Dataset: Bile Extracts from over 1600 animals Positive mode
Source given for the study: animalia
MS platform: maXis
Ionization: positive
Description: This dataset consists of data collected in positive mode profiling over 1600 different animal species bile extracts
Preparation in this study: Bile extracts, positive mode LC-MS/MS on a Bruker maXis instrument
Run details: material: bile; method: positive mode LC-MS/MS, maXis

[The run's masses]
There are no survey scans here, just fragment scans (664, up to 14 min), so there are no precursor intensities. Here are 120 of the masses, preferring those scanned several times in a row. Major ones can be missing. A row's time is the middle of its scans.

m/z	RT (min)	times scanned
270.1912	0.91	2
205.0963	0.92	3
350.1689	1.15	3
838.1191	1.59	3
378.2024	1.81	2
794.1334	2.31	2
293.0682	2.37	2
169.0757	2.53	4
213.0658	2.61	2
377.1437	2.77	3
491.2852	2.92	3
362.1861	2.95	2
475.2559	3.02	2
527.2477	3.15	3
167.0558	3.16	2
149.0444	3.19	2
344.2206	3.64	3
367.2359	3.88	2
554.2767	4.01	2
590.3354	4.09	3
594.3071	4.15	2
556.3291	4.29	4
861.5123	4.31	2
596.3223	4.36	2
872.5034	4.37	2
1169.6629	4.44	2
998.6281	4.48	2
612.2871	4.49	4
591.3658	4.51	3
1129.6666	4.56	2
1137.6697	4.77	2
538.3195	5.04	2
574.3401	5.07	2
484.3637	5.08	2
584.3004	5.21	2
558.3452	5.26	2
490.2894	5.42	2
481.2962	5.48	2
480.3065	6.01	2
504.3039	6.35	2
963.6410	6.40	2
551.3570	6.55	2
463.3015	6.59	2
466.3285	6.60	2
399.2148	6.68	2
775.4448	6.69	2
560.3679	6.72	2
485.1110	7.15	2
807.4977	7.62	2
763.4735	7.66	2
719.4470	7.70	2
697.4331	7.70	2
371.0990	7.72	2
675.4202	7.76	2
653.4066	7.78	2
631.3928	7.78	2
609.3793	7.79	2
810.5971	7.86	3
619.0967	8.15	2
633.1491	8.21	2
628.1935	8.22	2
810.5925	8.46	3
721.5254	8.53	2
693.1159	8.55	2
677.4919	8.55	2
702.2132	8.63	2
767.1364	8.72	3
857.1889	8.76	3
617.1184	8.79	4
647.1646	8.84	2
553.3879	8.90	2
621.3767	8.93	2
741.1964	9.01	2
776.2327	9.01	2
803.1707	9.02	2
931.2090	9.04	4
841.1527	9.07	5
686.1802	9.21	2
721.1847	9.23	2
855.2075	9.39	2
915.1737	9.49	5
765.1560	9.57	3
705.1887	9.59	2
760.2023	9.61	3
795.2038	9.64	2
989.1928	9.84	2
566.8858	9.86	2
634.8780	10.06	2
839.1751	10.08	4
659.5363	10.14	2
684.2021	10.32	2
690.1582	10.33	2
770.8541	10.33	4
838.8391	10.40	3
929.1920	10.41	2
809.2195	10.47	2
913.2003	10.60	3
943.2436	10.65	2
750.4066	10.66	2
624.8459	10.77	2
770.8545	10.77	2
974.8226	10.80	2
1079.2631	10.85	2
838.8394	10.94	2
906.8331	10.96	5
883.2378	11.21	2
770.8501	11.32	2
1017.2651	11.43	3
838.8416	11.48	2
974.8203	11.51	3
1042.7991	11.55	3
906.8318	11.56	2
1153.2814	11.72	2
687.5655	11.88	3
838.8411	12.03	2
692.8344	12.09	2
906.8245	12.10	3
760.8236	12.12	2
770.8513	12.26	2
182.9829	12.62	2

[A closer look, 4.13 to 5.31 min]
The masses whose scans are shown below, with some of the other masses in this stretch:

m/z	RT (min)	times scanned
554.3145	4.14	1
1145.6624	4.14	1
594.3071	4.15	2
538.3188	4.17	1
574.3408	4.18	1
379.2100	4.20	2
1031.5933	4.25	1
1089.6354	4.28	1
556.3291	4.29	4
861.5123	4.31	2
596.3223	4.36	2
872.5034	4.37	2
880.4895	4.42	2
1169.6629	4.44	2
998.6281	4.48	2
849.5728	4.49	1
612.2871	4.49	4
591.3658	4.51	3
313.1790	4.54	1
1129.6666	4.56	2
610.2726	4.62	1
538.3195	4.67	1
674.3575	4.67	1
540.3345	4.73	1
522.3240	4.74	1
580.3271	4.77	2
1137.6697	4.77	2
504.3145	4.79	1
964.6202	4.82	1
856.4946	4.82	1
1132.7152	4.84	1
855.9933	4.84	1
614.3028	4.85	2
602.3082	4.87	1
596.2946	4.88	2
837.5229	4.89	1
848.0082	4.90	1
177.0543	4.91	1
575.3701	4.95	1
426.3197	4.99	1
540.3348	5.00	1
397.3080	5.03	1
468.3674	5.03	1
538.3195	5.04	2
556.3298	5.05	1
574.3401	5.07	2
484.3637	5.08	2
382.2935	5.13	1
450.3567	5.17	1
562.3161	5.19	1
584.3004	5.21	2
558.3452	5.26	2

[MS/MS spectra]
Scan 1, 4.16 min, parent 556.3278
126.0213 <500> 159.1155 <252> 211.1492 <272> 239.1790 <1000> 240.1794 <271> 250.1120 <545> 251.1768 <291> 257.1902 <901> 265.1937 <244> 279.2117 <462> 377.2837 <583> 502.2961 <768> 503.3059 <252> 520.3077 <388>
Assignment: Mass differences fit 2 H2O to 520.3077, 3 H2O to 502.2961. Fragment formulas: 257.1902 C18H25O+, 239.1790 C18H23+. Best ion formula, uncertain: C29H50NO7S+. Estimated probability 0.87.

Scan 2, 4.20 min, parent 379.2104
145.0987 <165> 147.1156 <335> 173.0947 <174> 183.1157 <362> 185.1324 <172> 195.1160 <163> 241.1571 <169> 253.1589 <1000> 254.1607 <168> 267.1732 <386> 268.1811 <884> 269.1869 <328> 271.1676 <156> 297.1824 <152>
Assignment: Fragment formulas: 267.1732 C19H23O+, 253.1589 C18H21O+, 183.1157 C14H15+, 147.1156 C11H15+. Likely formula C21H30O6 ([M+H]+, ion C21H31O6+). Estimated probability 0.78. Likely class: Steroids and steroid derivatives.
Ranked candidates for C21H30O6 [M+H]+: CC12CCC(=O)C=C1CCC1C2C(O)CC2(C)C1CCC2(O)C(=O)C(O)O: 0.24; 18-hydroxycortisol, CC12CCC(=O)C=C1CCC1C2C(O)CC2(CO)C1CCC2(O)C(=O)CO: 0.07; 6-beta-Hydroxycortisol, CC12CCC(=O)C=C1C(O)CC1C2C(O)CC2(C)C1CCC2(O)C(=O)CO: 0.04; other: 0.65

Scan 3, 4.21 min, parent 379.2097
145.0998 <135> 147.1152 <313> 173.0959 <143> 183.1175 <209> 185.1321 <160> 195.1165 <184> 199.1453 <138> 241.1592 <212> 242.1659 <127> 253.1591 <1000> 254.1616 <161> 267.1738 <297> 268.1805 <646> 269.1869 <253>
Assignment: Mass differences fit C6H12O6 to 199.1453. Fragments: 269.1869 C19H25O+, 267.1738 C19H23O+, 253.1591 C18H21O+, 147.1152 C11H15+. Likely formula C21H30O6 ([M+H]+, ion C21H31O6+). Estimated probability 0.77. Likely class: Steroids and steroid derivatives.
Ranked candidates for C21H30O6 [M+H]+: CC12CCC(=O)C=C1CCC1C2C(O)CC2(C)C1CCC2(O)C(=O)C(O)O: 0.24; 18-hydroxycortisol, CC12CCC(=O)C=C1CCC1C2C(O)CC2(CO)C1CCC2(O)C(=O)CO: 0.07; 6-beta-Hydroxycortisol, CC12CCC(=O)C=C1C(O)CC1C2C(O)CC2(C)C1CCC2(O)C(=O)CO: 0.04; other: 0.65

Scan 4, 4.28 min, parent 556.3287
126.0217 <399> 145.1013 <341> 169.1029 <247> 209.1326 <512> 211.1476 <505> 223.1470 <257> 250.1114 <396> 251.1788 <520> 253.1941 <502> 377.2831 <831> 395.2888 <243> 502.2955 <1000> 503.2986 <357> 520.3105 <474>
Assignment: Fragment formulas: 502.2955 C29H44NO4S+, 251.1788 C19H23+, 209.1326 C16H17+. Ion formula C29H50NO7S+; adduct and structure open. Estimated probability 0.99. Likely class: Steroids and steroid derivatives.

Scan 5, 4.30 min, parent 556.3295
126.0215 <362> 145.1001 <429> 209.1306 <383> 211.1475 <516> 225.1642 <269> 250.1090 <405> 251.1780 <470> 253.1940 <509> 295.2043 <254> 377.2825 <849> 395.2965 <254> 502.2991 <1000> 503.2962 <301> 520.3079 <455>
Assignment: Assigned ions: 502.2991 C29H44NO4S+, 377.2825 C27H37O+. Ion formula C29H50NO7S+; adduct and structure open. Estimated probability 0.99.

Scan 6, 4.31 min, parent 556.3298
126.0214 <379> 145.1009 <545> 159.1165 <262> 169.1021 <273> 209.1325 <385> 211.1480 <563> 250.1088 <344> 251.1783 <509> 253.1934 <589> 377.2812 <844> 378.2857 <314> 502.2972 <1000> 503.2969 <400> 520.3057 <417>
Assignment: Assigned ions: 502.2972 C29H44NO4S+, 377.2812 C27H37O+. Ion formula C29H50NO7S+; adduct and structure open. Estimated probability 0.99. Likely class: Steroids and steroid derivatives.

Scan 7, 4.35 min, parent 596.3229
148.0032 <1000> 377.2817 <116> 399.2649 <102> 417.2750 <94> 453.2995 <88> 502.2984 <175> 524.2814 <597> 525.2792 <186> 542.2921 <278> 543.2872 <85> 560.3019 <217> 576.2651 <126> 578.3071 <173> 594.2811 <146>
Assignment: Level 3: C29H51NO8S | [M+Na]+ | CC(CCC(O)C(C)C(=O)NCCS(=O)(=O)O)C1CCC2C3C(O)CC4CC(O)CCC4(C)C3CC(O)C12C or isomer

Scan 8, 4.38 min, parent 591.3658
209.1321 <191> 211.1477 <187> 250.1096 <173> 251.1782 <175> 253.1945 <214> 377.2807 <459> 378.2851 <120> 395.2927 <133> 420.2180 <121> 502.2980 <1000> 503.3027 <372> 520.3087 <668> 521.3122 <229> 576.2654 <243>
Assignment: [M+NH4]+ of C29H51NO8S; a weak lead is CC(CCC(O)C(C)C(=O)NCCS(=O)(=O)O)C1CCC2C3C(O)CC4CC(O)CCC4(C)C3CC(O)C12C or something close to it. Estimated probability 0.68. Likely class: Steroids and steroid derivatives.

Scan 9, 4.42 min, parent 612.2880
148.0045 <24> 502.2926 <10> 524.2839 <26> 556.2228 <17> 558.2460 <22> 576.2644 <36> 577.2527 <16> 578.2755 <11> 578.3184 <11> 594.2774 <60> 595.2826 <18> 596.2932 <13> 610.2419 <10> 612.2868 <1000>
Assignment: Mass differences fit H2O to 594.2774, H2O + NH3 to 577.2527, 2 H2O to 576.2644, C4H8 to 556.2228. Tentative formulas, best first: C34H41F3N3O2S+ 0.50; C33H40F2N3O6+ 0.50.

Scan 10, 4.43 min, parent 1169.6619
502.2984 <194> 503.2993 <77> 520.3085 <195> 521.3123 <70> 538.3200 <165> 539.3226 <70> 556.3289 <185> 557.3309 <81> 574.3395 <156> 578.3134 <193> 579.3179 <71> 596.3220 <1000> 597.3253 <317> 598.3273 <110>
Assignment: Appears at about the same time as scan 7, and together they fit one molecule, C29H51NO8S, as [M+Na]+ there and [2M+Na]+ here. The ion is then C58H102N2NaO16S2+.

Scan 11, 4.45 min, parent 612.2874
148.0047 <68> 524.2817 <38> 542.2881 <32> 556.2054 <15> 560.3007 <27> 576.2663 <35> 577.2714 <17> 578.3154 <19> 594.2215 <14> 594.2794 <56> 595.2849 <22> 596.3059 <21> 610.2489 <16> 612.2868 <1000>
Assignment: Mass differences fit H2O to 594.2794, 2 H2O to 576.2663. Tentative formulas, best first: C28H48NNaO10P+ 0.22.

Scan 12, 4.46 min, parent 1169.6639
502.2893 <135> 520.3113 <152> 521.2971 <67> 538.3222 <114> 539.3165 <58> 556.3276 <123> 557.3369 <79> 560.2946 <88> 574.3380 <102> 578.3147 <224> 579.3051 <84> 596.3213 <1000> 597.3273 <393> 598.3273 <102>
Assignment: Appears at about the same time as scan 7, and together they fit one molecule, C29H51NO8S, as [M+Na]+ there and [2M+Na]+ here. So this ion is probably C58H102N2NaO16S2+.

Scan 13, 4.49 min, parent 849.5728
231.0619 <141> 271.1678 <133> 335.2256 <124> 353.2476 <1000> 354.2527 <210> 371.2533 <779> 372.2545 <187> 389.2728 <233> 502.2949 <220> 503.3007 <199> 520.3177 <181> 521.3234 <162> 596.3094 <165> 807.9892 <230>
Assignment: Assigned ions: 353.2476 C24H33O2+, 271.1678 C18H23O2+. Best ion formula, uncertain: C48H81O12+. Some main peaks are unassigned, so the spectrum may be mixed.

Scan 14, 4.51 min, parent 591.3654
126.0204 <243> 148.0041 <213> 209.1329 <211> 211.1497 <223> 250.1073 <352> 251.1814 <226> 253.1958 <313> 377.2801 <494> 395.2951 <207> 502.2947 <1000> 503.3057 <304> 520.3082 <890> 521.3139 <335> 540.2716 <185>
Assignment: Assigned product ions: 520.3082 C29H46NO5S+, 502.2947 C29H44NO4S+, 251.1814 C16H27S+, 250.1073 C13H16NO4+, 211.1497 C13H23S+, 126.0204 C2H8NO3S+. [M+NH4]+ of C29H51NO8S; a weak lead is CC(CCC(O)C(C)C(=O)NCCS(=O)(=O)O)C1CCC2C3C(O)CC4CC(O)CCC4(C)C3CC(O)C12C or something close to it. Estimated probability 0.66.

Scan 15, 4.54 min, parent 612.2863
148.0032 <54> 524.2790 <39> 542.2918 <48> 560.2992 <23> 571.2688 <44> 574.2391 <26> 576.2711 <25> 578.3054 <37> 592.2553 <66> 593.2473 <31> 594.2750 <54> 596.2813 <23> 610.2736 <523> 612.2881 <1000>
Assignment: Mass differences fit H2O to 594.2750. Tentative formulas, best first: C36H39FN3O5+ 0.50.

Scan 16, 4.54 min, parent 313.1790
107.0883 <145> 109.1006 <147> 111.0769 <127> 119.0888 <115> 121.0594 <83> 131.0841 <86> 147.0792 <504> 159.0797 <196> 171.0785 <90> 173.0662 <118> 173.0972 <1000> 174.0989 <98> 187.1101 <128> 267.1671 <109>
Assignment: Fragments: 187.1101 C13H15O+, 173.0972 C12H13O+, 171.0785 C12H11O+, 159.0797 C11H11O+, 147.0792 C10H11O+, 109.1006 C8H13+. Likely formula C20H24O3 ([M+H]+, ion C20H25O3+). Estimated probability 0.77. Likely class: Steroids and steroid derivatives.
Ranked candidates: 6beta-Spiro[androsta-1,4-diene-6,2'-oxiran]-3,17-dione, CC12C=CC(=O)C=C1C1(CO1)CC1C2CCC2(C)C(=O)CCC12 as [M+H]+: 0.15; CC12C=CC(=O)C=C1CCC1C2C(O)CC2(C)C(C=O)=CCC12 as [M+H]+: 0.12; CC12C=CC(=O)C=C1CCC1C2C(O)CC2(C)C1CCC2(O)C=O as [M+H-H2O]+: 0.05; other: 0.68

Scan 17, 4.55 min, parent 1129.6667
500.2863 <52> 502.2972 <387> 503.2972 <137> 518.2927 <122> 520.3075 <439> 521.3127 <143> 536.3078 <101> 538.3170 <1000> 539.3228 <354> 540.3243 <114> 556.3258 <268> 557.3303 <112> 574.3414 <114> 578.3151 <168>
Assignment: Best ion formula, uncertain: C58H101N2O15S2+. This ion alone may not settle the call. Some main peaks are unassigned, so the spectrum may be mixed.

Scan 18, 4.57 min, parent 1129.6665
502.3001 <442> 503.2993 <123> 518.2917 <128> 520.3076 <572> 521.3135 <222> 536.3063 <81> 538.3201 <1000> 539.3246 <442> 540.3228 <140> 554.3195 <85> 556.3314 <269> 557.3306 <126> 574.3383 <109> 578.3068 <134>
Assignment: Best ion formula, uncertain: C58H101N2O15S2+. This ion alone may not settle the call. Some main peaks are unassigned, so the spectrum may be mixed.

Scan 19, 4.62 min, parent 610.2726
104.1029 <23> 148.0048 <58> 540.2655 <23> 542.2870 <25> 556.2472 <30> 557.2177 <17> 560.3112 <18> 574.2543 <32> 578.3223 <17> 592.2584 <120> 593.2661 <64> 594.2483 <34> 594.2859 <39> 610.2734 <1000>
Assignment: Mass differences fit 2 H2O to 574.2543.

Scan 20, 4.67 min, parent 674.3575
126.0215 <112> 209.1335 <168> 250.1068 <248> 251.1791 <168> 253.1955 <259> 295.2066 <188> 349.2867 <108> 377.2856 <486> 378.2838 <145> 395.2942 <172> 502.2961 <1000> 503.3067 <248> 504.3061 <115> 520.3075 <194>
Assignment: Unassigned.

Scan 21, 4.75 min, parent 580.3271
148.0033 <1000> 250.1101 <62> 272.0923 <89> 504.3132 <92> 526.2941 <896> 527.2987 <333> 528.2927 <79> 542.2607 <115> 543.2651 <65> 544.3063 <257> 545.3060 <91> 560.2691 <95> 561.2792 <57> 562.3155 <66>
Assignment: Fragments: 562.3155 C29H49NNaO6S+, 250.1101 C10H20NO4S+. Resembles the [M+Na]+ spectrum of (((3a,7a,14a)-3,7,14-trihydroxy-24-oxocholan-24-yl)amino)ethanesulfonic acid (CC(CCC(=O)NCCS(=O)(=O)O)C1CCC2(O)C3C(O)CC4CC(O)CCC4(C)C3CCC12C, m/z 538.2809); the precursor differs by +C3H6. So [M+Na]+ of C29H51NO7S. The scaffold is a hypothesis.

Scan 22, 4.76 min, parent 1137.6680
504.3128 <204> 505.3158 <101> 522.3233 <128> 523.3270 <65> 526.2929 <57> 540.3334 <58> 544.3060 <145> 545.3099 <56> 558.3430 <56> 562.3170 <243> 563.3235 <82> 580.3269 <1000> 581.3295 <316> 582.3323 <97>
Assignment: Appears at about the same time as scan 21, and the two masses fit one molecule, C29H51NO7S, as [M+Na]+ there and [2M+Na]+ here. So this ion is probably C58H102N2NaO14S2+.

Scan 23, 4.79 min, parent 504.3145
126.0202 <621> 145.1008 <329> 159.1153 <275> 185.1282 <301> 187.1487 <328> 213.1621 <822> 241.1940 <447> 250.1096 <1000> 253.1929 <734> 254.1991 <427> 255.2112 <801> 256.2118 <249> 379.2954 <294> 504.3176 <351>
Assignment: Best ion formula, uncertain: C29H46NO4S+. Possibly formed in the source. Estimated probability 0.62.

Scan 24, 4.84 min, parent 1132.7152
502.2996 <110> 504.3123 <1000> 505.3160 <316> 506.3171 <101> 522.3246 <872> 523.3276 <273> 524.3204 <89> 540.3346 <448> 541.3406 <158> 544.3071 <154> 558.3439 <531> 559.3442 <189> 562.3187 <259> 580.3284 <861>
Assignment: Comes out with scan 21, and the two masses fit one molecule, C29H51NO7S, as [M+Na]+ there and [2M+NH4]+ here. The ion is then C58H106N3O14S2+.

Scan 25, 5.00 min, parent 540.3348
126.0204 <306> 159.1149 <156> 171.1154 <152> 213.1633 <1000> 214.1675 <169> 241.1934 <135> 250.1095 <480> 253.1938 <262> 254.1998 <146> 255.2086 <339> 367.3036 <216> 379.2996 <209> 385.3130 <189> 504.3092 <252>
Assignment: Fragments: 504.3092 C29H46NO4S+, 255.2086 C19H27+, 253.1938 C19H25+, 250.1095 C10H20NO4S+, 213.1633 C16H21+, 126.0204 C2H8NO3S+. Ion formula C29H50NO6S+; adduct and structure open. Estimated probability 0.93. Likely class: Steroids and steroid derivatives.

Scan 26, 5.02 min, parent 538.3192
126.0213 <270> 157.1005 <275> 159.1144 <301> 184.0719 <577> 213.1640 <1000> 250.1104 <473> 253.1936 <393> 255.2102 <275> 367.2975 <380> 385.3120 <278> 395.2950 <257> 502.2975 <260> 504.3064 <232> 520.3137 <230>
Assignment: Mass differences fit 2 H2O to 502.2975.

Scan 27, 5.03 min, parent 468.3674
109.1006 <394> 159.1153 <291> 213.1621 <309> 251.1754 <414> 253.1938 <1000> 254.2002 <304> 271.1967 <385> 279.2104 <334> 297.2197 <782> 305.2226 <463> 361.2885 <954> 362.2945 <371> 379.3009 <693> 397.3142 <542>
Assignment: Assigned ions: 379.3009 C27H39O+, 253.1938 C19H25+, 213.1621 C16H21+, 159.1153 C12H15+, 109.1006 C8H13+. Best ion formula, uncertain: C27H50NO5+.

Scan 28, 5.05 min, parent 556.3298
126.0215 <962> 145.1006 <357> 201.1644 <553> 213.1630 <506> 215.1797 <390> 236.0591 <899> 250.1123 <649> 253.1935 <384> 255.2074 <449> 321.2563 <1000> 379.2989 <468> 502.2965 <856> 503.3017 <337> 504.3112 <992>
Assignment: Mass differences fit 3 H2O to 502.2965. Assigned product ions: 502.2965 C29H44NO4S+, 250.1123 C10H20NO4S+, 236.0591 C8H14NO5S+, 213.1630 C16H21+, 201.1644 C15H21+, 126.0215 C2H8NO3S+. Likely formula C29H49NO7S ([M+H]+, ion C29H50NO7S+). Estimated probability 0.83. Likely class: Steroids and steroid derivatives.
Ranked candidates for C29H49NO7S [M+H]+: CC(C(=O)CCC(C)C1CCC2C3C(O)CC4CC(O)CCC4(C)C3CCC12C)C(=O)NCCS(=O)(=O)O (in silico): 0.23; other: 0.77

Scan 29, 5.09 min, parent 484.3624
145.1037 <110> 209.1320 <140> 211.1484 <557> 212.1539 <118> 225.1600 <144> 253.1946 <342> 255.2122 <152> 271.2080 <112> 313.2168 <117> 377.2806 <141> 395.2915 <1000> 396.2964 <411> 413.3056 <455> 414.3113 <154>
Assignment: Peaks explained: 395.2915 C27H39O2+, 211.1484 C16H19+. [M+NH4]+ of C27H46O6; a weak lead is CC(CCC(O)C(C)C(=O)O)C1CCC2C3C(O)CC4CC(O)CCC4(C)C3CC(O)C12C or something close to it. Estimated probability 0.58.
Ranked candidates for C27H46O6 [M+NH4]+: CC(CCC(O)C(C)C(=O)O)C1CCC2C3C(O)CC4CC(O)CCC4(C)C3CC(O)C12C: 0.11; CC(CCC(O)C(C)C1CCC2C3C(O)CC4CC(O)CCC4(C)C3CC(O)C12C)C(=O)O: 0.04; other: 0.85

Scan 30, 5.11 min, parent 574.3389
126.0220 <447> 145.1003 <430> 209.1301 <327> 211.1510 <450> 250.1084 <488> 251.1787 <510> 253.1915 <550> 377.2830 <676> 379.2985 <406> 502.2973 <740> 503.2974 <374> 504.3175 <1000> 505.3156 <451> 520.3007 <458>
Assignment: Likely formula C29H51NO8S ([M+H]+, ion C29H52NO8S+). Estimated probability 0.92. Likely class: Steroids and steroid derivatives.

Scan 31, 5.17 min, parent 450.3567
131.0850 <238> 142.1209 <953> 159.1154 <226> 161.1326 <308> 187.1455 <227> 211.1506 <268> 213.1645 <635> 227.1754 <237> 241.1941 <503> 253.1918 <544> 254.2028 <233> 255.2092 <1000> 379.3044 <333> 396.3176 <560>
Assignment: Best ion formula, uncertain: C27H48NO4+. This ion alone may not settle the call.

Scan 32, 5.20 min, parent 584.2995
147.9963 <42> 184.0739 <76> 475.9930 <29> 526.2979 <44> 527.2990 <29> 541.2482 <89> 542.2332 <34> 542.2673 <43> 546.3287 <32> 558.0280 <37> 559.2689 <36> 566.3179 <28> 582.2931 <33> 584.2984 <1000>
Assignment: No annotation.

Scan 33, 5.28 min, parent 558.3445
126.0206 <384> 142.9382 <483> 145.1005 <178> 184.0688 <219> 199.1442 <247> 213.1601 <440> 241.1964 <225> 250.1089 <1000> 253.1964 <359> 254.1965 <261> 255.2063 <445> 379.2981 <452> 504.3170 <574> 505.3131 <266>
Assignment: Assigned ions: 504.3170 C29H46NO4S+, 379.2981 C27H39O+, 145.1005 C11H13+, 126.0206 C2H8NO3S+. [M+H]+ of C29H51NO7S; a weak lead is CC(CCCC(C)C1CCC2C3C(O)CC4CC(O)CCC4(C)C3CC(O)C12C)C(=O)NCCS(=O)(=O)O or something close to it. Estimated probability 0.51. Likely class: Steroids and steroid derivatives.
Ranked candidates for C29H51NO7S [M+H]+: CC(CCCC(C)C1CCC2C3C(O)CC4CC(O)CCC4(C)C3CC(O)C12C)C(=O)NCCS(=O)(=O)O: 0.27; CC(CCCC(C)C1C(O)CC2C3C(O)CC4CC(O)CCC4(C)C3CCC21C)C(=O)NCCS(=O)(=O)O (in silico): 0.06; CC(CCCC(C)C1CCC2C3C(O)CC4CC(O)CC(O)C4(C)C3CCC12C)C(=O)NCCS(=O)(=O)O: 0.05; other: 0.62

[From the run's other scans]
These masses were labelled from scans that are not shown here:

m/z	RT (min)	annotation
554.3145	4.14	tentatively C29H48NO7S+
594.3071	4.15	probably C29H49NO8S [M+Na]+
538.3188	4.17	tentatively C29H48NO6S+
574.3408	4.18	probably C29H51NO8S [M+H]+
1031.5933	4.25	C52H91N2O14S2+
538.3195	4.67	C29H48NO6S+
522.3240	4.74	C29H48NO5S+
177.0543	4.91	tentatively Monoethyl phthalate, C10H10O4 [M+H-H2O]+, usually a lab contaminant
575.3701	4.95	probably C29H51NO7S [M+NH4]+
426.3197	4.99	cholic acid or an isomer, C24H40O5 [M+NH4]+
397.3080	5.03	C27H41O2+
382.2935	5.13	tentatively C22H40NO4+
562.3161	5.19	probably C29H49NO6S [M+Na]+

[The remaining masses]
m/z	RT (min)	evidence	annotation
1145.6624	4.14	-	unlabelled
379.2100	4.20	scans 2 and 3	probably C21H30O6 [M+H]+
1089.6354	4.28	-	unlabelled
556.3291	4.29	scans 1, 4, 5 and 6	tentatively C29H50NO7S+
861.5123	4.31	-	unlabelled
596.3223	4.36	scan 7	tentatively CC(CCC(O)C(C)C(=O)NCCS(=O)(=O)O)C1CCC2C3C(O)CC4CC(O)CCC4(C)C3CC(O)C12C or an isomer, C29H51NO8S [M+Na]+
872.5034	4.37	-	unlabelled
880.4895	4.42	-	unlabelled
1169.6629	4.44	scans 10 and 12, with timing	probably [2M+Na]+ of the molecule that gives 596.3223 (C29H51NO8S)
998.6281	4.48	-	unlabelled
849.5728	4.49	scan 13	tentatively C48H81O12+ (the spectrum may be mixed)
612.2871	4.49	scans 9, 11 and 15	unlabelled
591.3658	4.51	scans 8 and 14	tentatively CC(CCC(O)C(C)C(=O)NCCS(=O)(=O)O)C1CCC2C3C(O)CC4CC(O)CCC4(C)C3CC(O)C12C or an isomer, C29H51NO8S [M+NH4]+
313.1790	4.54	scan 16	probably C20H24O3 [M+H]+
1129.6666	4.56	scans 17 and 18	tentatively C58H101N2O15S2+ (the spectrum may be mixed)
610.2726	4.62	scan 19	unlabelled
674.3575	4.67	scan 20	unlabelled
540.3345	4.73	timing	probably [M+H-H2O]+ of the molecule that gives 580.3271 (C29H51NO7S)
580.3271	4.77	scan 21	probably C29H51NO7S [M+Na]+
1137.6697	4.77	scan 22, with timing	probably [2M+Na]+ of the molecule that gives 580.3271 (C29H51NO7S)
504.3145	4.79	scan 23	tentatively C29H46NO4S+
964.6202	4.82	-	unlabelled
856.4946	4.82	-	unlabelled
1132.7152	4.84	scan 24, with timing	probably [2M+NH4]+ of the molecule that gives 580.3271 (C29H51NO7S)
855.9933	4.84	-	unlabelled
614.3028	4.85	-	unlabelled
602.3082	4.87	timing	probably [M+2Na-H]+ of the molecule that gives 575.3701 (C29H51NO7S)
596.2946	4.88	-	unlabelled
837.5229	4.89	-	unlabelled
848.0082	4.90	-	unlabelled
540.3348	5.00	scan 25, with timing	probably [M+H-H2O]+ of the molecule that gives 575.3701 (C29H51NO7S)
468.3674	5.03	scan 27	tentatively C27H50NO5+
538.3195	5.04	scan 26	unlabelled
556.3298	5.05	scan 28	probably C29H49NO7S [M+H]+
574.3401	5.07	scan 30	probably C29H51NO8S [M+H]+
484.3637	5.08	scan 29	tentatively CC(CCC(O)C(C)C(=O)O)C1CCC2C3C(O)CC4CC(O)CCC4(C)C3CC(O)C12C or an isomer, C27H46O6 [M+NH4]+
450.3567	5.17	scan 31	tentatively C27H48NO4+
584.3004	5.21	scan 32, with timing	probably [M+2Na-H]+ of the molecule that gives 562.3161 (C29H49NO6S)
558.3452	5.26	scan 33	tentatively CC(CCCC(C)C1CCC2C3C(O)CC4CC(O)CCC4(C)C3CC(O)C12C)C(=O)NCCS(=O)(=O)O or an isomer, C29H51NO7S [M+H]+

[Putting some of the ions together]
- At 4.36 min, 2 masses probably come from one molecule, tentatively CC(CCC(O)C(C)C(=O)NCCS(=O)(=O)O)C1CCC2C3C(O)CC4CC(O)CCC4(C)C3CC(O)C12C or an isomer (C29H51NO8S): 596.3223 [M+Na]+ and 1169.6629 [2M+Na]+.
- At 4.77 min, 4 masses probably come from one molecule, C29H51NO7S: 580.3271 [M+Na]+, 540.3345 [M+H-H2O]+, 1137.6697 [2M+Na]+ and 1132.7152 [2M+NH4]+.
- At 4.95 min, 3 masses probably come from one molecule, C29H51NO7S: 575.3701 [M+NH4]+, 540.3348 [M+H-H2O]+ and 602.3082 [M+2Na-H]+.
- At 5.19 min, 2 masses probably come from one molecule, C29H49NO6S: 562.3161 [M+Na]+ and 584.3004 [M+2Na-H]+.